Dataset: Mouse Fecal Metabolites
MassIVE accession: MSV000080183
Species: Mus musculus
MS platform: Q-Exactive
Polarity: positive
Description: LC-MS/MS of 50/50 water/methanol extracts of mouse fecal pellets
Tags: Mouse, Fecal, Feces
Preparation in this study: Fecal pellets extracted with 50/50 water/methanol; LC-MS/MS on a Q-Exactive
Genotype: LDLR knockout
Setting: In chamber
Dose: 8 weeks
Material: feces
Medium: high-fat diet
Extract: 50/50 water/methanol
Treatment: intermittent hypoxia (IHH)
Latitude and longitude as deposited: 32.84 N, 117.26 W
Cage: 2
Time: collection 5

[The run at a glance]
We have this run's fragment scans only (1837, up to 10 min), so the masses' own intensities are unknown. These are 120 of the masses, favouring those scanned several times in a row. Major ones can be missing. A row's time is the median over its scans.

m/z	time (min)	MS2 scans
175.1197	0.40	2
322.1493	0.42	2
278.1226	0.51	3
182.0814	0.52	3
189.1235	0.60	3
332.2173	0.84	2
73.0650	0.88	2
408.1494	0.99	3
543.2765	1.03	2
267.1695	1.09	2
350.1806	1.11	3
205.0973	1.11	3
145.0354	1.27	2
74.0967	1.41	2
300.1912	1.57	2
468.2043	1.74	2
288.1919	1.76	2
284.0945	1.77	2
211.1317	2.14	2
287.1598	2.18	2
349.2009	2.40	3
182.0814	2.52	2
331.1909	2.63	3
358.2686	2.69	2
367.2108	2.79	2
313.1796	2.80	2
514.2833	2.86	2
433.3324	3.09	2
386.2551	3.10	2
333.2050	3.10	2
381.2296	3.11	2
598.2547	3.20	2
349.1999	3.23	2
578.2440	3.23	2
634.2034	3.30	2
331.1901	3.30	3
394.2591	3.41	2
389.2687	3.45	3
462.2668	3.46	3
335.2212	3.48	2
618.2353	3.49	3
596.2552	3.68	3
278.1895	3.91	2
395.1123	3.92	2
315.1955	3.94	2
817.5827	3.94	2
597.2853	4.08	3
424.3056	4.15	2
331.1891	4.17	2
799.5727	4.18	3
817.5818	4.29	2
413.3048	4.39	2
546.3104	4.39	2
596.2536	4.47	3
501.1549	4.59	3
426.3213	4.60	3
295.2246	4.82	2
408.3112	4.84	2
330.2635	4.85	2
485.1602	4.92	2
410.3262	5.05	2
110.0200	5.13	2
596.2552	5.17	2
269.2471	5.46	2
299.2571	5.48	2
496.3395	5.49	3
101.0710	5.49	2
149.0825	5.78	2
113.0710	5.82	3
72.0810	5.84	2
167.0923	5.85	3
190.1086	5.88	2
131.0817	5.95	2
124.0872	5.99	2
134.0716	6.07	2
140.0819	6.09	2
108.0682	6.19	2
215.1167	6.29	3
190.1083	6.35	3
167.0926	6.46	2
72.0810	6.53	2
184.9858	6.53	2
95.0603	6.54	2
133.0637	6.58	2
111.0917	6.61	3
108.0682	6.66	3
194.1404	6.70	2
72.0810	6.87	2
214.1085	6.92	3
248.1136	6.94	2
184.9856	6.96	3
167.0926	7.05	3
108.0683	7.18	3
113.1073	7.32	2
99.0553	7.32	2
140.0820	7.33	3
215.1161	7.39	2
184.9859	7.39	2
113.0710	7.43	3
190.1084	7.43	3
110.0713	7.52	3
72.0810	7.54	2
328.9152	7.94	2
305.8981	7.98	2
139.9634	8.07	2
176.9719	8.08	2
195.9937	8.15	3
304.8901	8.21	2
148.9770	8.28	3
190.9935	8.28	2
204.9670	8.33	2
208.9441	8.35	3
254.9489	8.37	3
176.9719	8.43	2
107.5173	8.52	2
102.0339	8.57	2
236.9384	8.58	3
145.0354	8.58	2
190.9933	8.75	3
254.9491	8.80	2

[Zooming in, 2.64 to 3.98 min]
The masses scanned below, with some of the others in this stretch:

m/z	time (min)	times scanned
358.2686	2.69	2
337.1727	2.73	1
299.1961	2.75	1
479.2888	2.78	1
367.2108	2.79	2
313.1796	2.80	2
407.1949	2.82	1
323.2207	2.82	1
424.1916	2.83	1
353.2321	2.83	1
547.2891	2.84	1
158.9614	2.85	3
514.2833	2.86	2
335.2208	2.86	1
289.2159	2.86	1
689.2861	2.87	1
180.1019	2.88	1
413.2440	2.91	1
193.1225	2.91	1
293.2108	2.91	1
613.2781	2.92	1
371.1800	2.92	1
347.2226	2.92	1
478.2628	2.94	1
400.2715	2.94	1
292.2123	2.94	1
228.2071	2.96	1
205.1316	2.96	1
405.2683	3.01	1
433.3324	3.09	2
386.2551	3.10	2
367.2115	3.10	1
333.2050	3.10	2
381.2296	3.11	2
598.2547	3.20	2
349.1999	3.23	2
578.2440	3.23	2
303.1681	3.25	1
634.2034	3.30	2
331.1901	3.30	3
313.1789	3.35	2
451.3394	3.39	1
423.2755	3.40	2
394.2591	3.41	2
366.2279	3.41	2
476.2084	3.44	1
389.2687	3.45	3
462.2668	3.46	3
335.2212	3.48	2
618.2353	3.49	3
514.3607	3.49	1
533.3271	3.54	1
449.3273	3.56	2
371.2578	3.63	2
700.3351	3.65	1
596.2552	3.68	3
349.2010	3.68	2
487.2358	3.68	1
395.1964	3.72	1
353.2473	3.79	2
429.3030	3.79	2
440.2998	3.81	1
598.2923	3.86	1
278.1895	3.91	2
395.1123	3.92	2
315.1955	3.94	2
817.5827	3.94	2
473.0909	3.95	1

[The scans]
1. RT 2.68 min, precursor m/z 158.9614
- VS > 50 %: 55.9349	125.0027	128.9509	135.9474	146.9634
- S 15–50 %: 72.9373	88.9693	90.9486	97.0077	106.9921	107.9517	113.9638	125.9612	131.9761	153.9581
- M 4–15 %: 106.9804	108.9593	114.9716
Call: Reads as salt cluster ion. (p = 0.80)

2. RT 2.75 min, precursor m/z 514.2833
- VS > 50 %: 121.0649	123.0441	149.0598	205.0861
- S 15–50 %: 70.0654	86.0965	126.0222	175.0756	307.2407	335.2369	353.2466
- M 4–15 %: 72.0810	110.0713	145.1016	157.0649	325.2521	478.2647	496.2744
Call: Likely formula C26H43NO7S ([M+H]+, ion C26H44NO7S+). (p = 0.75). Likely class: Steroids and steroid derivatives.
Possible structures for C26H43NO7S [M+H]+ (probability): 10% 7-oxo-taurodeoxycholate, CC(CCC(=O)NCCS(=O)(=O)O)C1CCC2C3C(=O)CC4CC(O)CCC4(C)C3CC(O)C12C; 3% CC(CCC(=O)NCCS(=O)(=O)O)C1CCC2C3C(=O)C(O)C4CC(O)CCC4(C)C3CCC12C (in silico); 87% not listed
Peaks: 496.2744 C26H42NO6S+ loss of H2O; 478.2647 C26H40NO5S+ loss of 2 H2O; 353.2466 C24H33O2+; 335.2369 C24H31O+; 325.2521 C23H33O+; 307.2407 C23H31+; 205.0861 C12H13O3+; 175.0756 C11H11O2+; 157.0649 C11H9O+; 149.0598 C9H9O2+; 145.1016 C11H13+; 126.0222 C2H8NO3S+; 123.0441 C7H7O2+; 121.0649 C8H9O+; 86.0965 C5H12N+; 72.0810 C4H10N+; 70.0654 C4H8N+

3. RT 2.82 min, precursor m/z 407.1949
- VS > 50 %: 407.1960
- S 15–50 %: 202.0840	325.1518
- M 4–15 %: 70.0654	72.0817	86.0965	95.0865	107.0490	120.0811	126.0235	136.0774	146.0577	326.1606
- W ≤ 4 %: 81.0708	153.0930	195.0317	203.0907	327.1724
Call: Tentative composition C22H28N2NaO4+. This ion alone may not settle the call. (p = 0.78).
Peaks: 407.1960 precursor; 325.1518 C17H22N2NaO3+ loss of C5H6O; 202.0840 C10H13NNaO2+; 146.0577 C7H9NNaO+; 120.0811 C8H10N+; 107.0490 C7H7O+; 95.0865 C7H11+; 86.0965 C5H12N+; 81.0708 C6H9+; 72.0817 C4H10N+; 70.0654 C4H8N+

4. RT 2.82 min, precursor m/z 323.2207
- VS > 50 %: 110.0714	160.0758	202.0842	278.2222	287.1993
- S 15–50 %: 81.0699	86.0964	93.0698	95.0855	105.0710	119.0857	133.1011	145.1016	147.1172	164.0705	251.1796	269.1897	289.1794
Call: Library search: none. Formula: undetermined. Losses from the precursor: 2 H2O to 287.1993, 3 H2O to 269.1897. Fragments with one fitting formula: 147.1172 C11H15+, 145.1016 C11H13+, 133.1011 C10H13+, 119.0857 C9H11+, 105.0710 C8H9+, 95.0855 C7H11+, 93.0698 C7H9+, 86.0964 C5H12N+, 81.0699 C6H9+. Often a marker: 86.0964 (leucine or isoleucine immonium); isomers are possible.

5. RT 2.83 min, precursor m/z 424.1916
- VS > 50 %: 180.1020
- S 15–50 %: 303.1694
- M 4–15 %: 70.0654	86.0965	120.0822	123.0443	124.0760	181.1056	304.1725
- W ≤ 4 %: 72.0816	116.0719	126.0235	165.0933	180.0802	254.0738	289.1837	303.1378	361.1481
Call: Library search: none. Formula: undetermined. Fragments with one fitting formula: 86.0965 C5H12N+, 70.0654 C4H8N+.

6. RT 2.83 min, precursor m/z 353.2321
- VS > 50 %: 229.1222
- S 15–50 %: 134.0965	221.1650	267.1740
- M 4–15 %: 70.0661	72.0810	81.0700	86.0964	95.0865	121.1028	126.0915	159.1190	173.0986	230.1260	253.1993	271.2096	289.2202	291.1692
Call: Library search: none. Formula: undetermined. Fragments with one fitting formula: 134.0965 C9H12N+, 95.0865 C7H11+, 86.0964 C5H12N+, 81.0700 C6H9+, 72.0810 C4H10N+, 70.0661 C4H8N+.

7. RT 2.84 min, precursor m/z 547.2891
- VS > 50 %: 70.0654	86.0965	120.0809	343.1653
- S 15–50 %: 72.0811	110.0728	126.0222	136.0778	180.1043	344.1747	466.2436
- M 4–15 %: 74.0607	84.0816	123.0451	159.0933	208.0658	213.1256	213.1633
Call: Likely formula C26H38N6O7 ([M+H]+, ion C26H39N6O7+). (p = 0.89).
Peaks: 466.2436 C25H32N5O4+; 344.1747 C19H24N2O4+•; 343.1653 C19H23N2O4+; 213.1633 C16H21+; 213.1256 C13H15N3+•; 123.0451 C7H7O2+; 120.0809 C8H10N+; 86.0965 C5H12N+; 84.0816 C5H10N+; 74.0607 C3H8NO+; 72.0811 C4H10N+; 70.0654 C4H8N+

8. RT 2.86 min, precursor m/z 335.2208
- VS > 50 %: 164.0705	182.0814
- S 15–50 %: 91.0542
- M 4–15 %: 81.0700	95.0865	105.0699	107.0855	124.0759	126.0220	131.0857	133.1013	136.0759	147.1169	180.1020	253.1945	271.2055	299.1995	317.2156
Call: Ion formula C20H31O4+; adduct and structure open. This scan alone may not settle the call. Some main peaks are unassigned, so the spectrum may be mixed.

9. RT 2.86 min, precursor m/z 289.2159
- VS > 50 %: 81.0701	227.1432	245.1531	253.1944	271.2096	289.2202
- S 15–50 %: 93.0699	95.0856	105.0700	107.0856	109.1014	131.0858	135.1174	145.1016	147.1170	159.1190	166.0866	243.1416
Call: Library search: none. Candidate ion formulas, none certain: C19H29O2+ 0.37. Losses from the precursor: 2 H2O to 253.1944. Fragments with one fitting formula: 147.1170 C11H15+, 145.1016 C11H13+, 135.1174 C10H15+, 131.0858 C10H11+, 109.1014 C8H13+, 107.0856 C8H11+, 105.0700 C8H9+, 95.0856 C7H11+, 93.0699 C7H9+, 81.0701 C6H9+.

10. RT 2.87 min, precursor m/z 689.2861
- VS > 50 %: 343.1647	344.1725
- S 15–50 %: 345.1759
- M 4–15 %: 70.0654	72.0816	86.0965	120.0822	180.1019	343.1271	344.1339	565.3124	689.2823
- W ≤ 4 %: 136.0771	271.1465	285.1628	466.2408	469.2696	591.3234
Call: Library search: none. Formula: undetermined. Fragments with one fitting formula: 86.0965 C5H12N+, 72.0816 C4H10N+, 70.0654 C4H8N+.

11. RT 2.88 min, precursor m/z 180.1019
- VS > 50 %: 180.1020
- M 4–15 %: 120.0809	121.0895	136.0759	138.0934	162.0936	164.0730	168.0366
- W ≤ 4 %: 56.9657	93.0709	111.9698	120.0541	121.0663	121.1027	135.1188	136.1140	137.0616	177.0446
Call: Ion formula C10H14NO2+; adduct and structure open. This scan alone may not settle the call.

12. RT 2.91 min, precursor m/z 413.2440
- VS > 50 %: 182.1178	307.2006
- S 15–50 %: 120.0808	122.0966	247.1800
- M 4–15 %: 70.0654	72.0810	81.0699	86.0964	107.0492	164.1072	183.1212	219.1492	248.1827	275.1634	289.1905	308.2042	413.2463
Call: Tentative composition C24H33N2O4+. This scan alone may not settle the call. (p = 0.75).
Peaks: 413.2463 precursor; 307.2006 C17H27N2O3+ loss of C7H6O; 289.1905 C17H25N2O2+ loss of C7H8O2; 275.1634 C17H23O3+ loss of C7H10N2O; 247.1800 C15H23N2O+ loss of C9H10O3; 219.1492 C13H19N2O+ loss of C11H14O3; 182.1178 C10H16NO2+; 164.1072 C10H14NO+; 122.0966 C8H12N+; 120.0808 C8H10N+; 107.0492 C7H7O+; 86.0964 C5H12N+; 81.0699 C6H9+; 72.0810 C4H10N+; 70.0654 C4H8N+

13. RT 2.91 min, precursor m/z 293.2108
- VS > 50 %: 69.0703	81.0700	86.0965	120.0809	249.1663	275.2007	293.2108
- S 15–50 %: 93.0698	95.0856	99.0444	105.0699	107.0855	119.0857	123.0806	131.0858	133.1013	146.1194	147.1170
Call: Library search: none. Formula: undetermined. Losses from the precursor: H2O to 275.2007. Fragments with one fitting formula: 147.1170 C11H15+, 133.1013 C10H13+, 131.0858 C10H11+, 119.0857 C9H11+, 107.0855 C8H11+, 105.0699 C8H9+, 95.0856 C7H11+, 93.0698 C7H9+, 86.0965 C5H12N+, 81.0700 C6H9+, 69.0703 C5H9+. Often a marker: 86.0965 (leucine or isoleucine immonium); isomers are possible.

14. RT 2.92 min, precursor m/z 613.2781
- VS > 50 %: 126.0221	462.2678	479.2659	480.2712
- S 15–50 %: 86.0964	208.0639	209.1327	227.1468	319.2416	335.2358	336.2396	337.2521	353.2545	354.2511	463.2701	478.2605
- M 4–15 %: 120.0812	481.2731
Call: Tentative composition C26H49N2O10S2+. (p = 0.56).
Possible structures for C26H45NO10S2 [M+NH4]+ (probability): 12% 3-Sulfocholyltaurine, CC(CCC(=O)NCCS(=O)(=O)O)C1CCC2C3C(O)CC4CC(OS(=O)(=O)O)CCC4(C)C3CC(O)C12C; 88% not listed
Peaks: 479.2659 C23H43O8S+ loss of C3H6N2O2S; 353.2545 C17H37O7+; 227.1468 C13H23OS+; 208.0639 C7H14NO4S+; 126.0221 C2H8NO3S+; 120.0812 C8H10N+; 86.0964 C5H12N+

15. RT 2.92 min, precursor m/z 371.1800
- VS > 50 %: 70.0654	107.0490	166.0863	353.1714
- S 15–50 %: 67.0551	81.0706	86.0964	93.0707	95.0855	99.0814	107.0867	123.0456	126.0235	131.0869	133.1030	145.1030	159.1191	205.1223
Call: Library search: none. Formula: undetermined. Losses from the precursor: H2O to 353.1714. Fragments with one fitting formula: 107.0867 C8H11+, 99.0814 C6H11O+, 95.0855 C7H11+, 93.0707 C7H9+, 86.0964 C5H12N+, 81.0706 C6H9+, 70.0654 C4H8N+, 67.0551 C5H7+. Often a marker: 86.0964 (leucine or isoleucine immonium), 70.0654 (proline immonium); isomers are possible.

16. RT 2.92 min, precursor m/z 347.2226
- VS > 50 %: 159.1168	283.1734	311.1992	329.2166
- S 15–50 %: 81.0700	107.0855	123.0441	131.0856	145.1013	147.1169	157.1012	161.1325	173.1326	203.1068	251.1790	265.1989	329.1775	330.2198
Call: Likely formula C21H30O4 ([M+H]+, ion C21H31O4+). (p = 0.82).
Peaks: 311.1992 C21H27O2+ loss of 2 H2O; 251.1790 C19H23+; 203.1068 C13H15O2+ loss of C8H16O2; 173.1326 C13H17+ loss of C8H14O4; 161.1325 C12H17+ loss of C9H14O4; 159.1168 C12H15+ loss of C9H16O4; 157.1012 C12H13+ loss of C9H18O4; 147.1169 C11H15+; 145.1013 C11H13+; 131.0856 C10H11+; 123.0441 C7H7O2+; 107.0855 C8H11+; 81.0700 C6H9+

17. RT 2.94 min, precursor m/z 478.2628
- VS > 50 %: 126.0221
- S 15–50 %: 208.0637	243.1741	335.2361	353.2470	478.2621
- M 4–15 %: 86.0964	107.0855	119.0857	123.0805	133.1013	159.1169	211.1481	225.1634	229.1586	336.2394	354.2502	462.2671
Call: Appears at about the same time as scan 2, and together they fit one molecule, C26H43NO7S, as [M+H]+ there and [M+H-2H2O]+ here. That would make the ion C26H40NO5S+.
Possible structures (probability): 7% CC(CCC(=O)NCCS(=O)(=O)O)C1CCC2C3C=CC4CC(=O)CCC4(C)C3CC(O)C12C as [M+H-H2O]+ (in silico); 4% CC(CCC(=O)NCCS(=O)(=O)O)C1CCC2=C3CCC4CC(=O)CCC4(C)C3C=CC21C as [M+H]+ (in silico); 89% not listed
Peaks: 478.2621 precursor; 353.2470 C24H33O2+ loss of C2H7NO3S; 335.2361 C24H31O+; 243.1741 C17H23O+; 229.1586 C16H21O+; 225.1634 C17H21+; 211.1481 C16H19+; 208.0637 C7H14NO4S+; 159.1169 C12H15+; 133.1013 C10H13+; 126.0221 C2H8NO3S+; 123.0805 C8H11O+; 119.0857 C9H11+; 107.0855 C8H11+; 86.0964 C5H12N+

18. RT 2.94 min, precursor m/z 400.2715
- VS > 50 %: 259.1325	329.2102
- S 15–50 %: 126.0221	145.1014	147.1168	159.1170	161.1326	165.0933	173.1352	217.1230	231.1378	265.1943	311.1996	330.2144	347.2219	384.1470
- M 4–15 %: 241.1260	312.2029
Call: Likely formula C21H34O6 ([M+NH4]+, ion C21H38NO6+). This scan alone may not settle the call. (p = 0.76).
Peaks: 347.2219 C21H31O4+ loss of 2 H2O + NH3; 329.2102 C21H29O3+; 311.1996 C21H27O2+; 265.1943 C20H25+; 217.1230 C14H17O2+; 161.1326 C12H17+; 159.1170 C12H15+; 147.1168 C11H15+; 145.1014 C11H13+

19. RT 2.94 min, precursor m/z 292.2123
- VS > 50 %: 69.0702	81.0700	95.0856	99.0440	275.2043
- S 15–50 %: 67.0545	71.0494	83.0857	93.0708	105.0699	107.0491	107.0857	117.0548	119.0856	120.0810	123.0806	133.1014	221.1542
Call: Tentative composition C14H30NO5+. This ion alone may not settle the call. (p = 0.83).
Peaks: 221.1542 C14H21O2+; 133.1014 C10H13+; 123.0806 C8H11O+; 120.0810 C8H10N+; 119.0856 C9H11+; 117.0548 C5H9O3+ loss of C9H21NO2; 107.0857 C8H11+; 107.0491 C7H7O+; 105.0699 C8H9+; 99.0440 C5H7O2+; 95.0856 C7H11+; 93.0708 C7H9+; 83.0857 C6H11+; 81.0700 C6H9+; 71.0494 C4H7O+; 69.0702 C5H9+; 67.0545 C5H7+

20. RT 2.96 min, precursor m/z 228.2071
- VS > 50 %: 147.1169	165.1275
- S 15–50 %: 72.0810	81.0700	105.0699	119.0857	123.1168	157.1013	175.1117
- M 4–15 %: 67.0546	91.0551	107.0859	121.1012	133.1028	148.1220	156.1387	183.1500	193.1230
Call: Tentative composition C12H26N3O+. The call may need more than this one scan.

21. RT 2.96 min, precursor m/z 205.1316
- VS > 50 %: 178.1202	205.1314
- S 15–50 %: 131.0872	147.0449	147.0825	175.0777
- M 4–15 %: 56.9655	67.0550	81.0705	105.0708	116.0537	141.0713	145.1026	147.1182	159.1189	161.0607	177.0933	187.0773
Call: Tentative composition C10H18N2NaO+. This scan alone may not settle the call.

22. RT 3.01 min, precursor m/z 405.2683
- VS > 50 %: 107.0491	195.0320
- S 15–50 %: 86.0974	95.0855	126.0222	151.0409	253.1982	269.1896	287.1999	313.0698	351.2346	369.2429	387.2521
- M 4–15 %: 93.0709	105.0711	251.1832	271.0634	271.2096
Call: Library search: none. Formula: undetermined. Fragments with one fitting formula: 95.0855 C7H11+, 93.0709 C7H9+, 86.0974 C5H12N+. Often a marker: 86.0974 (leucine or isoleucine immonium); isomers are possible.

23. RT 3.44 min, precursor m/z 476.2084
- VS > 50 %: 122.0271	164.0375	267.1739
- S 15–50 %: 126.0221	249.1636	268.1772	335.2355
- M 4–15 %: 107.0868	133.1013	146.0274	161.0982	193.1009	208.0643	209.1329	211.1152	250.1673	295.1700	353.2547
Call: Ion formula C25H34NO6S+; adduct and structure open. (p = 0.92).
Peaks: 335.2355 C24H31O+ loss of CH3NO5S; 295.1700 C20H23O2+ loss of C5H11NO4S; 267.1739 C19H23O+; 249.1636 C19H21+; 211.1152 C12H19OS+; 209.1329 C16H17+; 208.0643 C7H14NO4S+; 193.1009 C15H13+; 164.0375 C5H10NO3S+; 146.0274 C5H8NO2S+; 133.1013 C10H13+; 126.0221 C2H8NO3S+; 122.0271 C3H8NO2S+

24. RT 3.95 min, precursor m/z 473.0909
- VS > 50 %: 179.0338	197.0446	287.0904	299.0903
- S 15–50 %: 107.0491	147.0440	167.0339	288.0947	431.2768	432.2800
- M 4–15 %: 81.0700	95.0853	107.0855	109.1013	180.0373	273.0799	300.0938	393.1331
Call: Likely formula C23H20O9S ([M+H]+, ion C23H21O9S+). (p = 0.98).
Peaks: 393.1331 C23H21O6+ loss of SO3; 197.0446 C9H9O5+; 179.0338 C9H7O4+; 167.0339 C8H7O4+; 147.0440 C9H7O2+; 109.1013 C8H13+; 107.0855 C8H11+; 107.0491 C7H7O+; 95.0853 C7H11+; 81.0700 C6H9+

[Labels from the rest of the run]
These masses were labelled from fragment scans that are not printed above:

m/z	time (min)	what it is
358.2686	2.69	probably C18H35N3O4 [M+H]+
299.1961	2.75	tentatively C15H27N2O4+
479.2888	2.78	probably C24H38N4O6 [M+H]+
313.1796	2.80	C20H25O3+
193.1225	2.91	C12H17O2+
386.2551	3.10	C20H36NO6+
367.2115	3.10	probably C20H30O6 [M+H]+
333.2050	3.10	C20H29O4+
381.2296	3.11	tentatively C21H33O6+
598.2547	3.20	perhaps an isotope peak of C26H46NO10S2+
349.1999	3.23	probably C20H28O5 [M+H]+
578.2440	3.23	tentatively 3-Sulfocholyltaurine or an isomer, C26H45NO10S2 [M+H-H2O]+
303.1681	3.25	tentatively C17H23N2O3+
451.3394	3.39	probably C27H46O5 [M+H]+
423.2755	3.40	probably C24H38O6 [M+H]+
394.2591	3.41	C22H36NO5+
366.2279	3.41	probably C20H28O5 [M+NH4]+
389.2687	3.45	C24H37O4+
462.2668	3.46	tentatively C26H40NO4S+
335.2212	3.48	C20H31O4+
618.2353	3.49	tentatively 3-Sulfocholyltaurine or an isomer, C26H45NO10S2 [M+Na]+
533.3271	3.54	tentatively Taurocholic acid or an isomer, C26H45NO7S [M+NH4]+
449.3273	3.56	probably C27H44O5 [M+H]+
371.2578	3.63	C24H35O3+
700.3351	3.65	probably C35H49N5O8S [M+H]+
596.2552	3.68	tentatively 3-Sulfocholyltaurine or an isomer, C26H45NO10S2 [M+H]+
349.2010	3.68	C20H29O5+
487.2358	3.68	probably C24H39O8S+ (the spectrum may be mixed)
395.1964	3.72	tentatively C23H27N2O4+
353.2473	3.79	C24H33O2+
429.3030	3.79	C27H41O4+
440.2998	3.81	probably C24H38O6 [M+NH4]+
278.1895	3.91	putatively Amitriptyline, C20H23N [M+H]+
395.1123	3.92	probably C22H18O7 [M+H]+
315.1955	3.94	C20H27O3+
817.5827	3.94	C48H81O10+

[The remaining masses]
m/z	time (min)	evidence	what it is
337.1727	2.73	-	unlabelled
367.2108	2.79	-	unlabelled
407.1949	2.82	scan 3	tentatively C22H28N2NaO4+
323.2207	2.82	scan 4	unlabelled
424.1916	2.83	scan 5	unlabelled
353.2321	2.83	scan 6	unlabelled
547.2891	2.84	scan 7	probably C26H38N6O7 [M+H]+
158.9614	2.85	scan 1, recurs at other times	probably a salt cluster ion (perhaps background, or a peak's tail)
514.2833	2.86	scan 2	probably C26H43NO7S [M+H]+
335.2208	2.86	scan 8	probably C20H31O4+ (the spectrum may be mixed)
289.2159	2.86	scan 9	unlabelled
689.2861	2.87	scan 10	unlabelled
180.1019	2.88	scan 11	probably C10H14NO2+
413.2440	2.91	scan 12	tentatively C24H33N2O4+
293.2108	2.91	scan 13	unlabelled
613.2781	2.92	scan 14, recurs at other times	tentatively C26H49N2O10S2+ (perhaps background, or a peak's tail)
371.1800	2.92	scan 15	unlabelled
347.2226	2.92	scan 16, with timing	probably [M+H-2H2O]+ of the molecule that gives 400.2715 (C21H34O6)
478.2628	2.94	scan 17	probably C26H43NO7S [M+H-2H2O]+
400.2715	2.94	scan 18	probably C21H34O6 [M+NH4]+
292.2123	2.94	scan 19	tentatively C14H30NO5+
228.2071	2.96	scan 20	tentatively C12H26N3O+
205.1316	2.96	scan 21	tentatively C10H18N2NaO+
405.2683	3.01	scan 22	unlabelled
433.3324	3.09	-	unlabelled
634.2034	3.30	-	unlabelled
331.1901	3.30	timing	probably [M+H-H2O]+ of the molecule that gives 349.1999 (C20H28O5)
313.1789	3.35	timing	probably [M+H-2H2O]+ of the molecule that gives 366.2279 (C20H28O5)
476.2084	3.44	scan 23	C25H34NO6S+
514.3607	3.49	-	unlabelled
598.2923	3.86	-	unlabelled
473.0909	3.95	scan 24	probably C23H20O9S [M+H]+

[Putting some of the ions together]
- At 2.94 min, 2 masses probably come from one molecule, C21H34O6: 400.2715 [M+NH4]+ and 347.2226 [M+H-2H2O]+.
- At 3.23 min, 2 masses probably come from one molecule, C20H28O5: 349.1999 [M+H]+ and 331.1901 [M+H-H2O]+.
- At 3.41 min, 2 masses probably come from one molecule, C20H28O5: 366.2279 [M+NH4]+ and 313.1789 [M+H-2H2O]+.